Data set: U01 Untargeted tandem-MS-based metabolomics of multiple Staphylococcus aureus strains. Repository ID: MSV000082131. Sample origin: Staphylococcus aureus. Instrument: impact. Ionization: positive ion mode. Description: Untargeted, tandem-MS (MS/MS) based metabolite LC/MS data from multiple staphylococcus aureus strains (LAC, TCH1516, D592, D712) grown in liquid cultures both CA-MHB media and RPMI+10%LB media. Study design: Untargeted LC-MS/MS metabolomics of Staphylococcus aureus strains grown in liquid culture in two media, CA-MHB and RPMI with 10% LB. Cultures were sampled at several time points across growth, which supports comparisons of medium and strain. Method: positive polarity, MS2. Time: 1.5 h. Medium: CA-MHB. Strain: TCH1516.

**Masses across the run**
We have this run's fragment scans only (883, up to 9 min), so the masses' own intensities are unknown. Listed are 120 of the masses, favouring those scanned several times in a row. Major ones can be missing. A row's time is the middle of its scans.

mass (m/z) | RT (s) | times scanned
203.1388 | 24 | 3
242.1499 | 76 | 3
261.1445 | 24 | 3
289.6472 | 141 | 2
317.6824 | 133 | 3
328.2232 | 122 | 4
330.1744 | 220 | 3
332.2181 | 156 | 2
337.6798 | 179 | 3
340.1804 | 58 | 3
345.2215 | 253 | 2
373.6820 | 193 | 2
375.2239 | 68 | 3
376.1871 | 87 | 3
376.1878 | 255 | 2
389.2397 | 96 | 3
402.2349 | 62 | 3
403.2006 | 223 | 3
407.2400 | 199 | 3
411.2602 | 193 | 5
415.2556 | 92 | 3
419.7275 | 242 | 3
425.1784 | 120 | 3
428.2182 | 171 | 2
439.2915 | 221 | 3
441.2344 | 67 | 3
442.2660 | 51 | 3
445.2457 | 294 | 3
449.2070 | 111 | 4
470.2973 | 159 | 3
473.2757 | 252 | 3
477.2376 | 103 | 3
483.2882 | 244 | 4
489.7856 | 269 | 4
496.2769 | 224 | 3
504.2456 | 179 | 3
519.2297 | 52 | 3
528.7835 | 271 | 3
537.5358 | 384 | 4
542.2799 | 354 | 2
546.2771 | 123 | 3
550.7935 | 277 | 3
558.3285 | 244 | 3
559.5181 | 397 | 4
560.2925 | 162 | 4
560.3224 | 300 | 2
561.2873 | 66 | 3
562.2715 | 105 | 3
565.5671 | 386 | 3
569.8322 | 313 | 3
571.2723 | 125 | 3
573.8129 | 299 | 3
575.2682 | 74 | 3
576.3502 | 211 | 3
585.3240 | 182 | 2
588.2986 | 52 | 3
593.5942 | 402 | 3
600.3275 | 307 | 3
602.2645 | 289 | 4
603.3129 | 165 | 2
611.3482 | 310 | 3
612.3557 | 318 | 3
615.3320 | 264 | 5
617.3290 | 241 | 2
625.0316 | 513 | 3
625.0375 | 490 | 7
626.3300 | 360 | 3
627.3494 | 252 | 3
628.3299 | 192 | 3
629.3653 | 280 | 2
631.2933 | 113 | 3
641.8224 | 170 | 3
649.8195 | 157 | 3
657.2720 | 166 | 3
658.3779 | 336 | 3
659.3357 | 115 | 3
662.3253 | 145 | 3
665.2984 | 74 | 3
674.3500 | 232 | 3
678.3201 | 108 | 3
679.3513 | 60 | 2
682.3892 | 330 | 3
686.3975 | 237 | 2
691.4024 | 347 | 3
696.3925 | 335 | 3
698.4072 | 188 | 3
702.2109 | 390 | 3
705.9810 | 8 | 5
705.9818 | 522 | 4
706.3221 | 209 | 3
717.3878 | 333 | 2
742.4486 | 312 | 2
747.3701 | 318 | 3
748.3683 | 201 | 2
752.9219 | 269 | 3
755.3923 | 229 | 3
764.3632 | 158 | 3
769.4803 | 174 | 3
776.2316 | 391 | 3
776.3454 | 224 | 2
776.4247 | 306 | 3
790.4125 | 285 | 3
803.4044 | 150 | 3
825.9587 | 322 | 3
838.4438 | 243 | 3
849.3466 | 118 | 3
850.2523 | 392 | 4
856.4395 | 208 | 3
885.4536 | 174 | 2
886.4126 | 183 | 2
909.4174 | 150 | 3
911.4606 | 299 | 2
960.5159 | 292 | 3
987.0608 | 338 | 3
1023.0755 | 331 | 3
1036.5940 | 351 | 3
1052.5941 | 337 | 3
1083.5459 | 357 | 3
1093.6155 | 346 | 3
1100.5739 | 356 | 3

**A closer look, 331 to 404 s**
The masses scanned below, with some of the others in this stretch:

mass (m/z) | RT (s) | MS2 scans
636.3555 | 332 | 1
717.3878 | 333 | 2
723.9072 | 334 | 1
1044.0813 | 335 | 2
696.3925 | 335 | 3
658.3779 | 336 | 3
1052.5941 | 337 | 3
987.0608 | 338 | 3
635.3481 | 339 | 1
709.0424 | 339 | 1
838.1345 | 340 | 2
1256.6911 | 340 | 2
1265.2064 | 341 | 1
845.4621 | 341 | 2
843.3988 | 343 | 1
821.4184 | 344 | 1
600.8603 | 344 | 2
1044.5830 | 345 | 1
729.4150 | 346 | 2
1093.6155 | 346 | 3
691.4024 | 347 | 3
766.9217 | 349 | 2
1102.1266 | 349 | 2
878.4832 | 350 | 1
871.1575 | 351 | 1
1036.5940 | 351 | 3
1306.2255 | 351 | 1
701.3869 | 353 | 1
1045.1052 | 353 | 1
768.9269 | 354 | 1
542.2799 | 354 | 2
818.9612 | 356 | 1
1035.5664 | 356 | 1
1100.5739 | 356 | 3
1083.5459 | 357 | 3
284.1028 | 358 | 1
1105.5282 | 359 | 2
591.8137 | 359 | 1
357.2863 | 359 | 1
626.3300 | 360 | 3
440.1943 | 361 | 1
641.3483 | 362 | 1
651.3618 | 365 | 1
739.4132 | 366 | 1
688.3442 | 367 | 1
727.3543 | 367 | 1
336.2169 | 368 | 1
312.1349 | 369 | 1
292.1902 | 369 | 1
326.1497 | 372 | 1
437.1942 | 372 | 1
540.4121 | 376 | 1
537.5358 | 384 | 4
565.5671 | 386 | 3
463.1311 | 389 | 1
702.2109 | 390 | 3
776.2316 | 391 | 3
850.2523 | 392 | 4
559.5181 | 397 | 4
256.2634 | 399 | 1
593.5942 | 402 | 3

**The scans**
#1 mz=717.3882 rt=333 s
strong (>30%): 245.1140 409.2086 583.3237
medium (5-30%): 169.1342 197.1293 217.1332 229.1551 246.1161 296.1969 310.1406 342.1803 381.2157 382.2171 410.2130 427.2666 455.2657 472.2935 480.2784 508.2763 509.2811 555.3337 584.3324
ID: Losses from the precursor: C6H10O5 to 555.3337.

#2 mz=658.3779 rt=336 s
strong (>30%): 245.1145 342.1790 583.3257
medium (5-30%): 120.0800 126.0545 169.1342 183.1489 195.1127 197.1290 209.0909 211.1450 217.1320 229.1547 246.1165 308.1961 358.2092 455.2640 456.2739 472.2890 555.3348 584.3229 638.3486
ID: Small ions: 169.1342 C9H17N2O+, 120.0800 C8H10N+.

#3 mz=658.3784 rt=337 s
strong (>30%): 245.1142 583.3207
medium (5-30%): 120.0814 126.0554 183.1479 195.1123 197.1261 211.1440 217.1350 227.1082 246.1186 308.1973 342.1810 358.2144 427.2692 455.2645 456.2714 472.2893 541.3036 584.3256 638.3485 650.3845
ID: Small ions: 126.0554 C6H8NO2+, 120.0814 C8H10N+.

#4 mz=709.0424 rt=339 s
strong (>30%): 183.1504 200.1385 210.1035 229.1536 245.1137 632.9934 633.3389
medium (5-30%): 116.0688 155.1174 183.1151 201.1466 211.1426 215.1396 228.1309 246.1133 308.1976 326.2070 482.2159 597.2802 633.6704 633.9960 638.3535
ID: Small ions: 116.0688 C5H10NO2+.

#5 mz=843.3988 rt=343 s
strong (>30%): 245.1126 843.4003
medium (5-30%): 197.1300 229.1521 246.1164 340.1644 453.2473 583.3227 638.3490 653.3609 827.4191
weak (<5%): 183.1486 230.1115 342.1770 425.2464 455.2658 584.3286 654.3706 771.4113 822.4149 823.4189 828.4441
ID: Best ion formula, uncertain: C41H56N8NaO10+. This ion alone may not settle the call.
Annotated peaks: 183.1486 C10H19N2O+ | 843.4003 precursor

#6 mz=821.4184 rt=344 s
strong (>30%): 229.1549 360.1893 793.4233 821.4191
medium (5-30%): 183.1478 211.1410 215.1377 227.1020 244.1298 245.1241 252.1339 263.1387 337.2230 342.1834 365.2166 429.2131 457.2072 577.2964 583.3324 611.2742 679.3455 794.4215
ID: Ion C41H57N8O10+, likely [M+H]+ of C41H56N8O10; structure open. A better scan would help confirm this.
Annotated peaks: 183.1478 C10H19N2O+ | 215.1377 C10H19N2O3+ | 229.1549 C11H21N2O3+ | 252.1339 C12H18N3O3+ | 263.1387 C14H19N2O3+ | 793.4233 C40H57N8O9+ (CO lost) | 821.4191 precursor

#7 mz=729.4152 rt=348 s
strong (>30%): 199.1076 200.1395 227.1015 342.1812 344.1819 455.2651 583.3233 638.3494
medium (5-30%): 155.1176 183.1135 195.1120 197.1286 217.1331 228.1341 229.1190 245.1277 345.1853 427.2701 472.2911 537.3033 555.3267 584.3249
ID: Losses from the precursor: C3H9NO2 to 638.3494.

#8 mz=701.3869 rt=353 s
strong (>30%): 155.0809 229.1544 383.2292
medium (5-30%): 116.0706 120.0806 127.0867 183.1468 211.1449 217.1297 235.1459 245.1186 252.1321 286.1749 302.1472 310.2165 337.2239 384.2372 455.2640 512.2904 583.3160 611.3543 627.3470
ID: Small ions: 120.0806 C8H10N+, 116.0706 C5H10NO2+.

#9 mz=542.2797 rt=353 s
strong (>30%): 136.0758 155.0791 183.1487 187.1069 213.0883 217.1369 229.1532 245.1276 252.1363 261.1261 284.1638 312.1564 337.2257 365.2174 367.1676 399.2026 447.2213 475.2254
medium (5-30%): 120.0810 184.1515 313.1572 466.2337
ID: Small ions: 120.0810 C8H10N+.

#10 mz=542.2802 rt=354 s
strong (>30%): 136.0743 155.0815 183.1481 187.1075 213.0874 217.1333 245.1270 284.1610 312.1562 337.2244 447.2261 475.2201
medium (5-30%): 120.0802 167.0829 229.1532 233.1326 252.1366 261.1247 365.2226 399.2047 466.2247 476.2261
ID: Small ions: 120.0802 C8H10N+. Tentative formulas, best first: C31H41KN3O3+ 0.44.

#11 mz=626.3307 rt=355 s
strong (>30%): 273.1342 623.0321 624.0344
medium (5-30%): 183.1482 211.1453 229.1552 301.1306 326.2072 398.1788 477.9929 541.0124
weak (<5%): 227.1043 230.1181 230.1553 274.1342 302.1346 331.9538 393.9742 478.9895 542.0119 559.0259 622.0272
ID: Ion C31H44N7O7+, likely [M+H]+ of C31H43N7O7; structure open. Some main peaks are unassigned, so the spectrum may be mixed.

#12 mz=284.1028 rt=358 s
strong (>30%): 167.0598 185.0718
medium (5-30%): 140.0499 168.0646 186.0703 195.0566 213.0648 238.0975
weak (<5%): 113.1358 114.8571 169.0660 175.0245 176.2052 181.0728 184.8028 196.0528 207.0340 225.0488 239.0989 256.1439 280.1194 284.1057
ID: Ion C15H14N3O3+, likely [M+H]+ of C15H13N3O3; structure open. A better scan would help confirm this.
Annotated peaks: 140.0499 C10H6N+ (C5H8N2O3 lost) | 167.0598 C11H7N2+ (C4H7NO3 lost) | 213.0648 C12H9N2O2+ (C3H5NO lost) | 238.0975 C14H12N3O+ (CH2O2 lost)

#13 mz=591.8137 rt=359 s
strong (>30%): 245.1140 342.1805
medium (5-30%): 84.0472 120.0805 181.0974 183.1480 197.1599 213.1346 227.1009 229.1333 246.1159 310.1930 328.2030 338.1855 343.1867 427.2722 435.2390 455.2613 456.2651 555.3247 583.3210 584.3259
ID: Small ions: 120.0805 C8H10N+.

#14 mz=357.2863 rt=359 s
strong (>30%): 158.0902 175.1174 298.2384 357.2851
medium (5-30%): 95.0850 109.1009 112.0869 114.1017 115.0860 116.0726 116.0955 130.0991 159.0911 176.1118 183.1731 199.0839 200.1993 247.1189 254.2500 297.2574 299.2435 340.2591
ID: [M+H]+ of C18H36N4O3; a weak lead is Arg-C12:0, CCCCCCCCCCCC(=O)NC(CCCNC(=N)N)C(=O)O or something close to it. Class: Carboxylic acids and derivatives.
Annotated peaks: 95.0850 C7H11+ | 109.1009 C8H13+ | 112.0869 C5H10N3+ | 114.1017 C5H12N3+ | 115.0860 C5H11N2O+ | 175.1174 C6H15N4O2+ (C12H22O lost) | 183.1731 C12H23O+ (C6H14N4O2 lost) | 200.1993 C12H26NO+ (C6H11N3O2 lost) | 298.2384 C17H32NO3+ (CH5N3 lost) | 340.2591 C18H34N3O3+ (NH3 lost) | 357.2851 precursor

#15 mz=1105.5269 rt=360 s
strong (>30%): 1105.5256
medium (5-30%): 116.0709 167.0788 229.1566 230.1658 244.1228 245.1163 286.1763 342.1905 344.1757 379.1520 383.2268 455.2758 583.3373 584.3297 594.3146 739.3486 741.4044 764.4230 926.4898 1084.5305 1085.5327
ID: Small ions: 116.0709 C5H10NO2+.

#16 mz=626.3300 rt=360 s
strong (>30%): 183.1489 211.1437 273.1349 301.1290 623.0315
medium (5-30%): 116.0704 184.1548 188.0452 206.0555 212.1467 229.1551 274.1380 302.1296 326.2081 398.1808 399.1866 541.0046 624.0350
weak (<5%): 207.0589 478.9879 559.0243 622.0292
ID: Ion C31H44N7O7+, likely [M+H]+ of C31H43N7O7; structure open.
Annotated peaks: 116.0704 C5H10NO2+ | 183.1489 C10H19N2O+ | 188.0452 C9H6N3O2+ | 206.0555 C9H8N3O3+ | 211.1437 C11H19N2O2+ | 229.1551 C11H21N2O3+ | 398.1808 C20H24N5O4+

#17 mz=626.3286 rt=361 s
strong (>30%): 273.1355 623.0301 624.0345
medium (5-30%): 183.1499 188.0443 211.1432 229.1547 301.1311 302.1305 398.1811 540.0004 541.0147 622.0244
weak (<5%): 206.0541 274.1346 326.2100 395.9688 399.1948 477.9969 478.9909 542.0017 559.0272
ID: Ion C31H44N7O7+, likely [M+H]+ of C31H43N7O7; structure open. Some main peaks are unassigned, so the spectrum may be mixed.

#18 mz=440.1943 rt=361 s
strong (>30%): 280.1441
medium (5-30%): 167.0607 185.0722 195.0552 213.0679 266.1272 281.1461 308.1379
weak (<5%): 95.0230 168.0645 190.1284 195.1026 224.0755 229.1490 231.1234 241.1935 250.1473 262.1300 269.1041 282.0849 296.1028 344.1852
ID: Ion C22H26N5O5+, likely [M+H]+ of C22H25N5O5; structure open.
Annotated peaks: 167.0607 C11H7N2+ | 195.0552 C12H7N2O+ | 213.0679 C17H9+ | 266.1272 C16H16N3O+ (C6H10N2O4 lost) | 280.1441 C17H18N3O+ (C5H8N2O4 lost) | 282.0849 C15H12N3O3+ (C7H14N2O2 lost) | 308.1379 C18H18N3O2+ (C4H8N2O3 lost)
Possible structures for C22H25N5O5 [M+H]+ (probability): CC(C)CC(NC(=O)c1cc2c(cn1)[nH]c1ccccc12)C(=O)NC(CC(N)=O)C(=O)O (in silico), p=0.18 | none of these, p=0.82

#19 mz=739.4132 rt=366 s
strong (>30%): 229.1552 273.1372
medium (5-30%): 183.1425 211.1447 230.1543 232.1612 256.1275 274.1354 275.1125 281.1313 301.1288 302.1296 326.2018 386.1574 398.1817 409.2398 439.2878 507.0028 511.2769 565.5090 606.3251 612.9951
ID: Ion C37H55N8O8+, likely [M+H]+ of C37H54N8O8; structure open. A better scan would help confirm this.
Annotated peaks: 211.1447 C11H19N2O2+ | 229.1552 C11H21N2O3+ | 230.1543 C15H20NO+ | 274.1354 C6H20N5O7+ | 326.2018 C11H28N5O6+

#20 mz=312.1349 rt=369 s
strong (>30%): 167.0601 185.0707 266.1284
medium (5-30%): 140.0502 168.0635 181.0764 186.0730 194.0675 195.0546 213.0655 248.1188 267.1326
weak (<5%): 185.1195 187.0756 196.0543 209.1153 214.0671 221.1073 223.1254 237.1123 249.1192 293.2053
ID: [M+H]+ of C17H17N3O3; best candidate, uncertain: CC(C)C(NC(=O)c1cc2c(cn1)[nH]c1ccccc12)C(=O)O.
Annotated peaks: 140.0502 C10H6N+ (C7H12N2O3 lost) | 167.0601 C11H7N2+ (C6H11NO3 lost) | 181.0764 C12H9N2+ (C5H9NO3 lost) | 185.0707 C11H9N2O+ (C6H9NO2 lost) | 195.0546 C12H7N2O+ (C5H11NO2 lost) | 213.0655 C12H9N2O2+ (C5H9NO lost) | 248.1188 C16H14N3+ (CH2O2 + H2O lost) | 266.1284 C16H16N3O+ (CH2O2 lost)
Possible structures for C17H17N3O3 [M+H]+ (probability): CC(C)C(NC(=O)c1cc2c(cn1)[nH]c1ccccc12)C(=O)O, p=0.58 | CC(C)C(NC(=O)c1nccc2c1[nH]c1ccccc12)C(=O)O (in silico), p=0.05 | none of these, p=0.37

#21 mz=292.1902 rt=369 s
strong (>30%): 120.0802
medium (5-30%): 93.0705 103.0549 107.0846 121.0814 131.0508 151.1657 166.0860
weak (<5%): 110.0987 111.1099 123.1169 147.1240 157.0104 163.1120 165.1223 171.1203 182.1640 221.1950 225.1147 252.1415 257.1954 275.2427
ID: [M+H]+ of C17H25NO3; best candidate, uncertain: Phe-C8:0, CCCCCCCC(=O)NC(Cc1ccccc1)C(=O)O. Class: Carboxylic acids and derivatives.
Annotated peaks: 93.0705 C7H9+ (C10H17NO3 lost) | 103.0549 C8H7+ (C9H19NO3 lost) | 107.0846 C8H11+ (C9H15NO3 lost) | 120.0802 C8H10N+ (C9H16O3 lost) | 123.1169 C9H15+ (C8H11NO3 lost) | 166.0860 C9H12NO2+ (C8H14O lost)
Possible structures for C17H25NO3 [M+H]+ (probability): Phe-C8:0, CCCCCCCC(=O)NC(Cc1ccccc1)C(=O)O, p=0.59 | none of these, p=0.41

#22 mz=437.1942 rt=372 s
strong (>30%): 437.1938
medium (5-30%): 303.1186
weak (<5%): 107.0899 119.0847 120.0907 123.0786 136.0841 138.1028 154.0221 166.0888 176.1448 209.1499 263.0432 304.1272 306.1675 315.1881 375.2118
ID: Ion C24H30NaO6+, likely [M+Na]+ of C24H30O6; structure open. A better scan would help confirm this.
Annotated peaks: 119.0847 C9H11+ | 209.1499 C11H22NaO2+ | 437.1938 precursor
Possible structures for C24H30O6 [M+Na]+ (probability): Dimethyldibenzylidene sorbitol, Cc1ccc(C2OC3COC(c4ccc(C)c(C)c4)OC3C(C(O)CO)O2)cc1C, p=0.21 | CCc1ccc(C2OC3COC(c4ccc(CC)cc4)OC3C(C(O)CO)O2)cc1, p=0.05 | Cc1ccc(C2OC3COC(c4ccc(C)cc4C)OC3C(C(O)CO)O2)c(C)c1, p=0.04 | Cc1ccc(C2OCC(C3OC(c4ccc(C)c(C)c4)OC3C(O)CO)O2)cc1C, p=0.04 | none of these, p=0.66

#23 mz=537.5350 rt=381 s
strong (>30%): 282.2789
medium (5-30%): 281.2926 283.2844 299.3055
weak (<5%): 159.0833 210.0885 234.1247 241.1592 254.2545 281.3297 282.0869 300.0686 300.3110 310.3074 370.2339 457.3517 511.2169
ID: [M+H]+ of C34H68N2O2; a weak lead is N-[2-(hexadecanoylamino)ethyl]hexadecanamide, CCCCCCCCCCCCCCCC(=O)NCCNC(=O)CCCCCCCCCCCCCCC or something close to it. Class: Fatty Acyls.
Annotated peaks: 281.2926 C18H37N2+ | 282.2789 C18H36NO+ | 299.3055 C18H39N2O+

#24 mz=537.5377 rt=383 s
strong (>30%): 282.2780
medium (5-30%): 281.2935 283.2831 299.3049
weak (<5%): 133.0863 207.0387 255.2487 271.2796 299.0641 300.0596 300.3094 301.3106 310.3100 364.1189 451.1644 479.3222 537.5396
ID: [M+H]+ of C34H68N2O2; a weak lead is N-[2-(hexadecanoylamino)ethyl]hexadecanamide, CCCCCCCCCCCCCCCC(=O)NCCNC(=O)CCCCCCCCCCCCCCC or something close to it. Class: Fatty Acyls.
Annotated peaks: 281.2935 C18H37N2+ | 282.2780 C18H36NO+ | 299.3049 C18H39N2O+

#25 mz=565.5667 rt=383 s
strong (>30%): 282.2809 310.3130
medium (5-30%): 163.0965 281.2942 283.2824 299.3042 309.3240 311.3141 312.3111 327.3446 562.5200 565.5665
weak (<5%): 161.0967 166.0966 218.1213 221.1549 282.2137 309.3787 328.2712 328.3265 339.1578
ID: Ion formula C36H73N2O2+; adduct and structure open. A better scan would help confirm this.

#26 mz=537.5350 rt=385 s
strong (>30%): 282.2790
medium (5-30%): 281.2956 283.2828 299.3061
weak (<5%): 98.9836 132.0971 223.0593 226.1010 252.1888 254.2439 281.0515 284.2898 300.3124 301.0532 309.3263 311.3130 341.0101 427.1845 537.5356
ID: [M+H]+ of C34H68N2O2; a weak lead is N-[2-(hexadecanoylamino)ethyl]hexadecanamide, CCCCCCCCCCCCCCCC(=O)NCCNC(=O)CCCCCCCCCCCCCCC or something close to it. Class: Fatty Acyls.
Annotated peaks: 281.2956 C18H37N2+ | 282.2790 C18H36NO+ | 299.3061 C18H39N2O+ | 537.5356 precursor

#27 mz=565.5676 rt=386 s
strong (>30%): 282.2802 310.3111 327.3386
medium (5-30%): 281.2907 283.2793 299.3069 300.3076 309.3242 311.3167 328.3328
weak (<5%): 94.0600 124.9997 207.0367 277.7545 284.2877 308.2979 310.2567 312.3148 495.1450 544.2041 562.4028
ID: [M+H]+ of C36H72N2O2; probably N-[2-(hexadecanoylamino)ethyl]octadecanamide, CCCCCCCCCCCCCCCCCC(=O)NCCNC(=O)CCCCCCCCCCCCCCC or a near isomer. Class: Fatty Acyls. A better scan would help confirm this.
Annotated peaks: 282.2802 C18H36NO+ | 299.3069 C18H39N2O+ | 309.3242 C20H41N2+ | 310.3111 C20H40NO+

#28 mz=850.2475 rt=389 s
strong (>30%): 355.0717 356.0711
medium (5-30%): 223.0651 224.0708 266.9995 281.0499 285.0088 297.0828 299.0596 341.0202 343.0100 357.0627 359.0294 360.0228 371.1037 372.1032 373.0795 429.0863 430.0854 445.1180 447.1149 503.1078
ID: Likely siloxane background ion.

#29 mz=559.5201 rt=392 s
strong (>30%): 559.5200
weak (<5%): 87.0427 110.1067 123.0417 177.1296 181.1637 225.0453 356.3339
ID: Ion formula C34H68N2NaO2+; adduct and structure open. This ion alone may not settle the call.

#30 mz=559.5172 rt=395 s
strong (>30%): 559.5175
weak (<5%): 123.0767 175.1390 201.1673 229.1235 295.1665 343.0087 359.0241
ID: Ion formula C34H68N2NaO2+; adduct and structure open. This ion alone may not settle the call.

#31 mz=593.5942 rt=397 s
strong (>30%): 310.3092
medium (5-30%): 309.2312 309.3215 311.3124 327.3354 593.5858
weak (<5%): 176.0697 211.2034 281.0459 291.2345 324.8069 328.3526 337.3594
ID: [M+H]+ of C38H76N2O2; probably CCCCCCCCCCCCCCCCCC(=O)NCCNC(=O)CCCCCCCCCCCCCCCCC or a near isomer. Class: Fatty Acyls.
Annotated peaks: 211.2034 C14H27O+ | 310.3092 C20H40NO+ | 327.3354 C20H43N2O+

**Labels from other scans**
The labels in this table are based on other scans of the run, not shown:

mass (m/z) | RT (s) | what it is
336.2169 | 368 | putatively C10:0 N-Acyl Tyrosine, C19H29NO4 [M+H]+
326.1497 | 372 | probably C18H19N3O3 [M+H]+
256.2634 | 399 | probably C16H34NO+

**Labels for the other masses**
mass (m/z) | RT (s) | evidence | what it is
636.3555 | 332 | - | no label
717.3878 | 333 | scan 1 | no label
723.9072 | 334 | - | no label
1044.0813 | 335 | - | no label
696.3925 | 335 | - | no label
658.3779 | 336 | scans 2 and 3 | no label
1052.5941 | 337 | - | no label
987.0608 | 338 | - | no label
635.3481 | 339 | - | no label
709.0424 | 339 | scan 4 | no label
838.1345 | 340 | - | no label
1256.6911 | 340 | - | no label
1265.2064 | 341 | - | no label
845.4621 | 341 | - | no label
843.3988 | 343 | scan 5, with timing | probably [M+Na]+ of the molecule that gives 821.4184 (C41H56N8O10)
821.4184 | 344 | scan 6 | probably C41H56N8O10 [M+H]+
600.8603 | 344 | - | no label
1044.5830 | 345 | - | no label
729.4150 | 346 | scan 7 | no label
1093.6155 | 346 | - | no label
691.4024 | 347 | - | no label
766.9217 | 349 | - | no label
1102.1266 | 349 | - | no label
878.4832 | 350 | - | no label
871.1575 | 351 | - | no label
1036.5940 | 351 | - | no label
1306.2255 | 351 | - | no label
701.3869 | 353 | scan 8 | no label
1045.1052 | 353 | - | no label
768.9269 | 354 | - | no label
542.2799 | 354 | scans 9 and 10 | no label
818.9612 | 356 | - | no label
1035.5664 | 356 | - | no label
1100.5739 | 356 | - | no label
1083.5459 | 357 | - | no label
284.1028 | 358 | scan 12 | probably C15H13N3O3 [M+H]+
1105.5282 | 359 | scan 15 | no label
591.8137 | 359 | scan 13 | no label
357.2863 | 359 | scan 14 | tentatively Arg-C12:0 or an isomer, C18H36N4O3 [M+H]+
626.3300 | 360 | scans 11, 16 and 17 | probably C31H43N7O7 [M+H]+ (the spectrum may be mixed)
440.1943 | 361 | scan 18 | probably C22H25N5O5 [M+H]+
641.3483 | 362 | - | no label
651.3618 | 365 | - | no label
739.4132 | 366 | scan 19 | probably C37H54N8O8 [M+H]+
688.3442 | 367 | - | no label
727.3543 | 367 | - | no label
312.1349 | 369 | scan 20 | tentatively CC(C)C(NC(=O)c1cc2c(cn1)[nH]c1ccccc12)C(=O)O, C17H17N3O3 [M+H]+
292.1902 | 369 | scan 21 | tentatively Phe-C8:0, C17H25NO3 [M+H]+
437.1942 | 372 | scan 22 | probably C24H30O6 [M+Na]+
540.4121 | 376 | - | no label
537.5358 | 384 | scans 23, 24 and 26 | tentatively N-[2-(hexadecanoylamino)ethyl]hexadecanamide or an isomer, C34H68N2O2 [M+H]+, usually a lab contaminant
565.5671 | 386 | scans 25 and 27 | likely N-[2-(hexadecanoylamino)ethyl]octadecanamide or an isomer, C36H72N2O2 [M+H]+, usually a lab contaminant
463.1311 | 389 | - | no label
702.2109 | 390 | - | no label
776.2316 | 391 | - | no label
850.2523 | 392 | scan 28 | probably a siloxane background ion
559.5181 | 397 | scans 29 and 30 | probably C34H68N2NaO2+
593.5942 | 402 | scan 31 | likely CCCCCCCCCCCCCCCCCC(=O)NCCNC(=O)CCCCCCCCCCCCCCCCC or an isomer, C38H76N2O2 [M+H]+, usually a lab contaminant

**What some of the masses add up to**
- At 344 s, 2 masses probably come from one molecule, C41H56N8O10: 821.4184 [M+H]+ and 843.3988 [M+Na]+.